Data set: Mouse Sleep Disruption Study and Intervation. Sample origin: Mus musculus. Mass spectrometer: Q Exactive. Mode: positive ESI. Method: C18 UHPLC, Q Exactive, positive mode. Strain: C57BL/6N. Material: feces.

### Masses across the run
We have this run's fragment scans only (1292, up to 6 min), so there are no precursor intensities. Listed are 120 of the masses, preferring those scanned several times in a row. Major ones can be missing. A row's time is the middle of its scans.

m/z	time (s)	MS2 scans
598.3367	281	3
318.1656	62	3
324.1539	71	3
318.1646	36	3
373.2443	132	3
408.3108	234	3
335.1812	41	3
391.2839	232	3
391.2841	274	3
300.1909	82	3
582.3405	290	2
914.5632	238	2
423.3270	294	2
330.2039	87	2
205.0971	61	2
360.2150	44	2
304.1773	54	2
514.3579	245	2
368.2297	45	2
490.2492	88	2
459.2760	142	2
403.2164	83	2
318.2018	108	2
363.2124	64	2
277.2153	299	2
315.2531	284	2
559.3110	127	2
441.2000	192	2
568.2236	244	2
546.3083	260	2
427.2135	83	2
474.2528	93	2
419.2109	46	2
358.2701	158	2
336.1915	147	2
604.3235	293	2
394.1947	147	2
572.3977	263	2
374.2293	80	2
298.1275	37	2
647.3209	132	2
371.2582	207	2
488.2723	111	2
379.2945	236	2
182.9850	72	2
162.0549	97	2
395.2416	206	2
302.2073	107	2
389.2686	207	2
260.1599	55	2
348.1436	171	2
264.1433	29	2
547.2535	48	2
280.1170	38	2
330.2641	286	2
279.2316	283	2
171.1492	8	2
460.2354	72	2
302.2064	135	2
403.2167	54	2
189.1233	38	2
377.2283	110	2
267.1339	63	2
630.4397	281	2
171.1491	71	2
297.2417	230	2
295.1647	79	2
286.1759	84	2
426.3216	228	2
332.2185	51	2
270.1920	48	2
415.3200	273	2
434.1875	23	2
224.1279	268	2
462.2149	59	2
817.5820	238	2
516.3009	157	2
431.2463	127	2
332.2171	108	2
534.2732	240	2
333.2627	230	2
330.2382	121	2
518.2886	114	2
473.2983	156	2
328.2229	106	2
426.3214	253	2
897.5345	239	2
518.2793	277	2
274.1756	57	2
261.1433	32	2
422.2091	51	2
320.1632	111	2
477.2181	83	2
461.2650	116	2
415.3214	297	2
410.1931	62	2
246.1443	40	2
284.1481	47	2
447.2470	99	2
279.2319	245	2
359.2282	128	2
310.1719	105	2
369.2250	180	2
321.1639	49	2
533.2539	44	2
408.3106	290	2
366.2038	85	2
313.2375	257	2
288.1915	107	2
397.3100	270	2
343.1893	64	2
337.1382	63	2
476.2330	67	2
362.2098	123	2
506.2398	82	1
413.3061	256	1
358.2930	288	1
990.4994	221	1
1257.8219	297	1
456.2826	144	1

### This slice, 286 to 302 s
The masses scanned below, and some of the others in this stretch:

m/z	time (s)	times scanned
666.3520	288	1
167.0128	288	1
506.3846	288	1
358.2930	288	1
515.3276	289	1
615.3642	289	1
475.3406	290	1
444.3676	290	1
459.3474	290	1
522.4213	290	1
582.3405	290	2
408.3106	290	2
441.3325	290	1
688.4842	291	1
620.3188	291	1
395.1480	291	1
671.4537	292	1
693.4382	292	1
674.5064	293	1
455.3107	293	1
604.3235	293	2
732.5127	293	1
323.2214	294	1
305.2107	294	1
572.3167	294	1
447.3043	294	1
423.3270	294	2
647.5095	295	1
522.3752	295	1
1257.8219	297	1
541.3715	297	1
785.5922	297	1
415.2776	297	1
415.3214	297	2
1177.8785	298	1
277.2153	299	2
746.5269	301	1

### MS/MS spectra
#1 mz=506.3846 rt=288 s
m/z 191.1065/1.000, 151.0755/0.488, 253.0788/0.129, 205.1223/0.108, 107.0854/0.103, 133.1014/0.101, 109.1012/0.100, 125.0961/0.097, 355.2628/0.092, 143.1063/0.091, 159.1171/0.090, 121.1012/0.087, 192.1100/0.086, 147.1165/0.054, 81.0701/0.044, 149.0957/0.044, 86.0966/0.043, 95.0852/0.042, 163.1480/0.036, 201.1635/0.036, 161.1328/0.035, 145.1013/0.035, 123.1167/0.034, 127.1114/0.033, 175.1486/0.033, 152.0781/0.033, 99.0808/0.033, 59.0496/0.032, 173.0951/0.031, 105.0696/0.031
C30H52NO5+; most likely C30H48O5 as [M+NH4]+. No structure assigned.
Annotated peaks: 205.1223 = C13H17O2+ | 191.1065 = C12H15O2+ | 159.1171 = C12H15+ | 151.0755 = C9H11O2+ | 149.0957 = C10H13O+ | 147.1165 = C11H15+ | 143.1063 = C8H15O2+ | 133.1014 = C10H13+ | 125.0961 = C8H13O+ | 121.1012 = C9H13+ | 109.1012 = C8H13+ | 107.0854 = C8H11+ | 95.0852 = C7H11+ | 81.0701 = C6H9+

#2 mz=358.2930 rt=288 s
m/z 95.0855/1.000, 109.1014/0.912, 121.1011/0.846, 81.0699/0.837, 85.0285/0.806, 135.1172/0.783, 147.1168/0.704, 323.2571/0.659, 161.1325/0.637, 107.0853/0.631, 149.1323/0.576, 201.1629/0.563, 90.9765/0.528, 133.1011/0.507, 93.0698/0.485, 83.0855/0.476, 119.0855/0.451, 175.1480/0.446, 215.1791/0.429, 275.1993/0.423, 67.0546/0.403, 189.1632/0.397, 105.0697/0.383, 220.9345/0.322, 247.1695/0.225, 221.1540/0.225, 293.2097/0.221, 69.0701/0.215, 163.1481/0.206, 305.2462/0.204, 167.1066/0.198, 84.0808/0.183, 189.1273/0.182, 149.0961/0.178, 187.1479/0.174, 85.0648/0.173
Best ion formula, uncertain: C20H40NO4+. A better scan would help confirm this.
Annotated peaks: 323.2571 = C20H35O3+ | 305.2462 = C20H33O2+ | 189.1632 = C14H21+ | 189.1273 = C13H17O+ | 187.1479 = C14H19+ | 175.1480 = C13H19+ | 167.1066 = C10H15O2+ | 163.1481 = C12H19+ | 161.1325 = C12H17+ | 149.1323 = C11H17+ | 149.0961 = C10H13O+ | 147.1168 = C11H15+ | 135.1172 = C10H15+ | 133.1011 = C10H13+ | 121.1011 = C9H13+ | 119.0855 = C9H11+ | 109.1014 = C8H13+ | 107.0853 = C8H11+ | 105.0697 = C8H9+ | 95.0855 = C7H11+ | 93.0698 = C7H9+ | 85.0648 = C5H9O+ | 85.0285 = C4H5O2+ | 84.0808 = C5H10N+ | 83.0855 = C6H11+ | 81.0699 = C6H9+ | 69.0701 = C5H9+ | 67.0546 = C5H7+

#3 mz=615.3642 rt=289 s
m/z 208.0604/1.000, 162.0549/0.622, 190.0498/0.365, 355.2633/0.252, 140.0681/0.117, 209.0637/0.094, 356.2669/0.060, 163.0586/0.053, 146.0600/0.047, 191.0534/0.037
Best ion formula, uncertain: C34H51N2O8+.
Annotated peaks: 355.2633 = C24H35O2+ | 208.0604 = C10H10NO4+ | 190.0498 = C10H8NO3+ | 162.0549 = C9H8NO2+ | 146.0600 = C9H8NO+

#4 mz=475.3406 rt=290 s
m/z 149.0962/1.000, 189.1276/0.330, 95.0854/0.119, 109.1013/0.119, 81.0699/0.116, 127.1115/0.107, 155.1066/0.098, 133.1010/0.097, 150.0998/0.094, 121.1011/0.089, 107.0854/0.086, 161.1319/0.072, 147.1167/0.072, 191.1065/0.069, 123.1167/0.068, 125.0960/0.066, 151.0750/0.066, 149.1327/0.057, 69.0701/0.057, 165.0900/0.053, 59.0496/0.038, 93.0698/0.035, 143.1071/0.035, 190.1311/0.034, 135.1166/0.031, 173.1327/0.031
Best ion formula, uncertain: C29H47O5+.
Annotated peaks: 191.1065 = C12H15O2+ | 189.1276 = C13H17O+ | 165.0900 = C10H13O2+ | 161.1319 = C12H17+ | 155.1066 = C9H15O2+ | 151.0750 = C9H11O2+ | 149.1327 = C11H17+ | 149.0962 = C10H13O+ | 147.1167 = C11H15+ | 133.1010 = C10H13+ | 127.1115 = C8H15O+ | 125.0960 = C8H13O+ | 123.1167 = C9H15+ | 121.1011 = C9H13+ | 109.1013 = C8H13+ | 107.0854 = C8H11+ | 95.0854 = C7H11+ | 81.0699 = C6H9+ | 69.0701 = C5H9+

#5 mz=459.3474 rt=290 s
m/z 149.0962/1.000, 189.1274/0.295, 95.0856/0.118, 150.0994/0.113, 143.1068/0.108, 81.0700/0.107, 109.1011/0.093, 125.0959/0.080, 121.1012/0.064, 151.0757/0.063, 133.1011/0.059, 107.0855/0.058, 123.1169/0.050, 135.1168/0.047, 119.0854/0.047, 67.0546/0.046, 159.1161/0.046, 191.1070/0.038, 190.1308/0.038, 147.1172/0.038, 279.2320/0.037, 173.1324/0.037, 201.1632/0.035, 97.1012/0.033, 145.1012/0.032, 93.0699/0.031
Ion formula C29H47O4+; adduct and structure open. A better scan would help confirm this.
Annotated peaks: 189.1274 = C13H17O+ | 159.1161 = C12H15+ | 151.0757 = C9H11O2+ | 149.0962 = C10H13O+ | 143.1068 = C8H15O2+ | 135.1168 = C10H15+ | 133.1011 = C10H13+ | 125.0959 = C8H13O+ | 123.1169 = C9H15+ | 121.1012 = C9H13+ | 119.0854 = C9H11+ | 109.1011 = C8H13+ | 107.0855 = C8H11+ | 95.0856 = C7H11+ | 81.0700 = C6H9+ | 67.0546 = C5H7+

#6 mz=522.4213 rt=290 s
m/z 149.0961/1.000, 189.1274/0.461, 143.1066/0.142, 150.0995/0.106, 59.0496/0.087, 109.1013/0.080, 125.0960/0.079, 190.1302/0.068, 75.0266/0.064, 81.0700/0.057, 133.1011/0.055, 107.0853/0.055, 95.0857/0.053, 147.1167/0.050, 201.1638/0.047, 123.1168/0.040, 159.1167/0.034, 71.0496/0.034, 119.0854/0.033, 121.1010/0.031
Low-mass fragments fit 147.1167 C11H15+, 133.1011 C10H13+, 109.1013 C8H13+, 107.0853 C8H11+, 95.0857 C7H11+, 81.0700 C6H9+, 59.0496 C3H7O+.

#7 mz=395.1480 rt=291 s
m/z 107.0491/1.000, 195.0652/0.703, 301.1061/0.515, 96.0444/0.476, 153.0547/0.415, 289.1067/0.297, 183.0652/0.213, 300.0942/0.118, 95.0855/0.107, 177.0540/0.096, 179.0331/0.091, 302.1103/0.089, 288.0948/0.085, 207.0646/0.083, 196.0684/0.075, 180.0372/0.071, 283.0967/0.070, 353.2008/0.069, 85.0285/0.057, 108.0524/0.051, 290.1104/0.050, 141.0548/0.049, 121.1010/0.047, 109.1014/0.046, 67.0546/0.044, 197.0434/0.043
C23H23O6+; most likely C23H22O6 as [M+H]+. No structure assigned.
Annotated peaks: 301.1061 = C17H17O5+ | 289.1067 = C16H17O5+ | 283.0967 = C17H15O4+ | 207.0646 = C11H11O4+ | 197.0434 = C9H9O5+ | 195.0652 = C10H11O4+ | 183.0652 = C9H11O4+ | 179.0331 = C9H7O4+ | 177.0540 = C10H9O3+ | 153.0547 = C8H9O3+ | 141.0548 = C7H9O3+ | 121.1010 = C9H13+ | 109.1014 = C8H13+ | 107.0491 = C7H7O+ | 95.0855 = C7H11+ | 85.0285 = C4H5O2+ | 67.0546 = C5H7+
Ranked candidates for C23H22O6 [M+H]+: COc1cc(O)c(Cc2ccccc2O)c(O)c1C(=O)CCc1ccc(O)cc1 (47%) | something else (53%)

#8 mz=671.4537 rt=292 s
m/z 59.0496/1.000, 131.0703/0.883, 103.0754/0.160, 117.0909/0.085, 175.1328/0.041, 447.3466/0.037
Best ion formula, uncertain: C33H67O13+. Another ion of the same compound would help confirm this.
Annotated peaks: 175.1328 = C9H19O3+ | 131.0703 = C6H11O3+ | 117.0909 = C6H13O2+ | 103.0754 = C5H11O2+ | 59.0496 = C3H7O+

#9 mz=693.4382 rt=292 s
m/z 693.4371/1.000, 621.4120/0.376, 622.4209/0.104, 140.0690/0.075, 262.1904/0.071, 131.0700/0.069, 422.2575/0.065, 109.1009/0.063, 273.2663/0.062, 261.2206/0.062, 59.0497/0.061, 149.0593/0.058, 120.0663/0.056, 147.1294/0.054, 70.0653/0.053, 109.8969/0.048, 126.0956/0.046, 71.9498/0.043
Low-mass fragments fit 109.1009 C8H13+, 70.0653 C4H8N+, 59.0497 C3H7O+.

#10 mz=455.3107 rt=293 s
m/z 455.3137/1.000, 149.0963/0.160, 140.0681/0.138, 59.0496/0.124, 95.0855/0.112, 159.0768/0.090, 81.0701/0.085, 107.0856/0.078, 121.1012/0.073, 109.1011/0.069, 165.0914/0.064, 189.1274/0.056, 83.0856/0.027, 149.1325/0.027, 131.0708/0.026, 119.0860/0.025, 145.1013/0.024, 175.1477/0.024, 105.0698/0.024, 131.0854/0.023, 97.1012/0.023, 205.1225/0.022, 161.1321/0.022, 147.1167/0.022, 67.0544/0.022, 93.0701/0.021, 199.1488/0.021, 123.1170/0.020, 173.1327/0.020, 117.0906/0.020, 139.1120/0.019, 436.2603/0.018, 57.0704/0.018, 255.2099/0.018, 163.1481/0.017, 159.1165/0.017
Low-mass fragments fit 173.1327 C13H17+, 163.1481 C12H19+, 161.1321 C12H17+, 159.1165 C12H15+, 149.1325 C11H17+, 149.0963 C10H13O+, 147.1167 C11H15+, 145.1013 C11H13+, 139.1120 C9H15O+, 131.0854 C10H11+, 131.0708 C6H11O3+, 123.1170 C9H15+, 121.1012 C9H13+, 119.0860 C9H11+, 109.1011 C8H13+, 107.0856 C8H11+, 105.0698 C8H9+, 97.1012 C7H13+, 95.0855 C7H11+, 93.0701 C7H9+, 83.0856 C6H11+, 81.0701 C6H9+, 67.0544 C5H7+, 59.0496 C3H7O+, 57.0704 C4H9+.

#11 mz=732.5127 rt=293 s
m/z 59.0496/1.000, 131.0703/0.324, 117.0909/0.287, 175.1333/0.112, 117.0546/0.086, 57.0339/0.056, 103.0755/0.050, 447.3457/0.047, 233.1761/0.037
Best ion formula, uncertain: C35H74NO14+.
Annotated peaks: 175.1333 = C9H19O3+ | 131.0703 = C6H11O3+ | 117.0909 = C6H13O2+ | 117.0546 = C5H9O3+ | 103.0755 = C5H11O2+ | 59.0496 = C3H7O+ | 57.0339 = C3H5O+
Ranked candidates for C35H70O14 [M+NH4]+: CC(O)COC(C)COC(C)COC(C)COC(C)COC(C)COC(C)COC(C)COC(C)COC(C)COC(C)COCC(=O)O (in silico) (10%) | something else (90%)

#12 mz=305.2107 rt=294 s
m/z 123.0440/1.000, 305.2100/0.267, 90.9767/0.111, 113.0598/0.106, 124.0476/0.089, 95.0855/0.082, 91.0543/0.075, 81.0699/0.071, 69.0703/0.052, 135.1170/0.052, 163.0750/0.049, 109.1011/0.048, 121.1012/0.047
Ion formula C19H29O3+; adduct and structure open. Likely class: Phenols.
Annotated peaks: 305.2100 = C19H29O3+ (precursor) | 163.0750 = C10H11O2+ | 135.1170 = C10H15+ | 123.0440 = C7H7O2+ | 121.1012 = C9H13+ | 113.0598 = C6H9O2+ | 109.1011 = C8H13+ | 95.0855 = C7H11+ | 91.0543 = C7H7+ | 81.0699 = C6H9+ | 69.0703 = C5H9+

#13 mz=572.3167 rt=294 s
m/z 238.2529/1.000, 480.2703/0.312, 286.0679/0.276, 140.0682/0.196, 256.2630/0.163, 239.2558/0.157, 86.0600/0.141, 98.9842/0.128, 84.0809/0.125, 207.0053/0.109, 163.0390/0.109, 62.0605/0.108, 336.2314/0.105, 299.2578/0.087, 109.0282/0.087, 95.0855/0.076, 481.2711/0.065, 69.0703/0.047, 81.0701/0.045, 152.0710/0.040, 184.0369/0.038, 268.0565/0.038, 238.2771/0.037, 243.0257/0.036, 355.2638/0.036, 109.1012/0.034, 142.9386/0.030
Low-mass fragments fit 95.0855 C7H11+, 86.0600 C4H8NO+, 84.0809 C5H10N+, 62.0605 C2H8NO+.

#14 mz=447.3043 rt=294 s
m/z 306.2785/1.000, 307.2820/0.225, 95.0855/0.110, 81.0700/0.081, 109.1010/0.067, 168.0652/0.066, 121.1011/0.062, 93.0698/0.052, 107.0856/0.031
Low-mass fragments fit 121.1011 C9H13+, 109.1010 C8H13+, 95.0855 C7H11+, 93.0698 C7H9+, 81.0700 C6H9+.

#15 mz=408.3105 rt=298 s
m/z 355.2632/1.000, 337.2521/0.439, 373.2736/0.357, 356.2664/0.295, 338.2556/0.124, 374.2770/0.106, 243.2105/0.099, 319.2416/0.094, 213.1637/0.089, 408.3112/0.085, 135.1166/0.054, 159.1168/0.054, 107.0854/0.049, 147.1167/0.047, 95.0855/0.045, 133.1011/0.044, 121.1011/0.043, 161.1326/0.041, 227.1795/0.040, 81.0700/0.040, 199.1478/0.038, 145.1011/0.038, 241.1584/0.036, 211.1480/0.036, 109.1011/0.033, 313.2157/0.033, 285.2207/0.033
[M+NH4]+ of C24H38O4; a weak lead is 7alpha-hydroxy-3-oxo-5beta-cholan-24-oate, CC(CCC(=O)O)C1CCC2C3C(O)CC4CC(=O)CCC4(C)C3CCC12C or something close to it.
Annotated peaks: 408.3112 = C24H42NO4+ (precursor) | 373.2736 = C24H37O3+ | 355.2632 = C24H35O2+ | 337.2521 = C24H33O+ | 319.2416 = C24H31+ | 243.2105 = C18H27+ | 213.1637 = C16H21+ | 161.1326 = C12H17+ | 159.1168 = C12H15+ | 147.1167 = C11H15+ | 135.1166 = C10H15+ | 133.1011 = C10H13+ | 121.1011 = C9H13+ | 107.0854 = C8H11+ | 95.0855 = C7H11+

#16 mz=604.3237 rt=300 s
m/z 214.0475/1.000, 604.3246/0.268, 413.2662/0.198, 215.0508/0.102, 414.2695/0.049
Best ion formula, uncertain: C34H47NNaO7+.
Annotated peaks: 604.3246 = C34H47NNaO7+ (precursor) | 214.0475 = C10H9NNaO3+
Ranked candidates for C34H47NO7 [M+Na]+: CC(CCC(=O)O)C1CCC2C3C(O)CC4CC(OC(=O)CC5C(=O)Nc6ccccc65)CCC4(C)C3CC(O)C12C (in silico) (23%) | something else (77%)

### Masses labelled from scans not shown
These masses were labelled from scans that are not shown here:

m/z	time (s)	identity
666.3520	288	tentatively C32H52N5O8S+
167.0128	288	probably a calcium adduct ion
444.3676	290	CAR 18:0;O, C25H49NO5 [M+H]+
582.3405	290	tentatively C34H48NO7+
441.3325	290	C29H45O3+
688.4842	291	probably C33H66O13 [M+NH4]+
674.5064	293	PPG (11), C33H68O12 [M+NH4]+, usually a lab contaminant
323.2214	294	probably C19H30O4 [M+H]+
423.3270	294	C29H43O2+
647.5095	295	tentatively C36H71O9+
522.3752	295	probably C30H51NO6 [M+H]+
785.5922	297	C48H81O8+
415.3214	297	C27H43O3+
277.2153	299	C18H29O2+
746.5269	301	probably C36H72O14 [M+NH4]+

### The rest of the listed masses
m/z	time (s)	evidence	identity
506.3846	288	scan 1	probably C30H48O5 [M+NH4]+
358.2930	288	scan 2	tentatively C20H40NO4+
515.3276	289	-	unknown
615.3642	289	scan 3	tentatively C34H51N2O8+
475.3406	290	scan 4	tentatively C29H47O5+
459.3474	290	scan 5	probably C29H47O4+
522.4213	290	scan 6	unknown
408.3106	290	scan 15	tentatively 7alpha-hydroxy-3-oxo-5beta-cholan-24-oate or an isomer, C24H38O4 [M+NH4]+
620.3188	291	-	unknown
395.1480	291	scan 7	probably C23H22O6 [M+H]+
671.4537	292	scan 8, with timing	probably [M+H]+ of the molecule that gives 688.4842 (C33H66O13)
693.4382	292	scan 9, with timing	probably [M+Na]+ of the molecule that gives 688.4842 (C33H66O13)
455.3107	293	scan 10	unknown
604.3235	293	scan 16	tentatively C34H47NNaO7+
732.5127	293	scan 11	tentatively C35H74NO14+
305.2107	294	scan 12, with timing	probably [M+H-H2O]+ of the molecule that gives 323.2214 (C19H30O4)
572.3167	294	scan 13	unknown
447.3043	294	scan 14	unknown
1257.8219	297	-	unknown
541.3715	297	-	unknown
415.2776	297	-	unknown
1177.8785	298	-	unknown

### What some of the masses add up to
- At 291 s, 3 masses probably come from one molecule, C33H66O13: 688.4842 [M+NH4]+, 671.4537 [M+H]+ and 693.4382 [M+Na]+.
- At 294 s, 2 masses probably come from one molecule, C19H30O4: 323.2214 [M+H]+ and 305.2107 [M+H-H2O]+.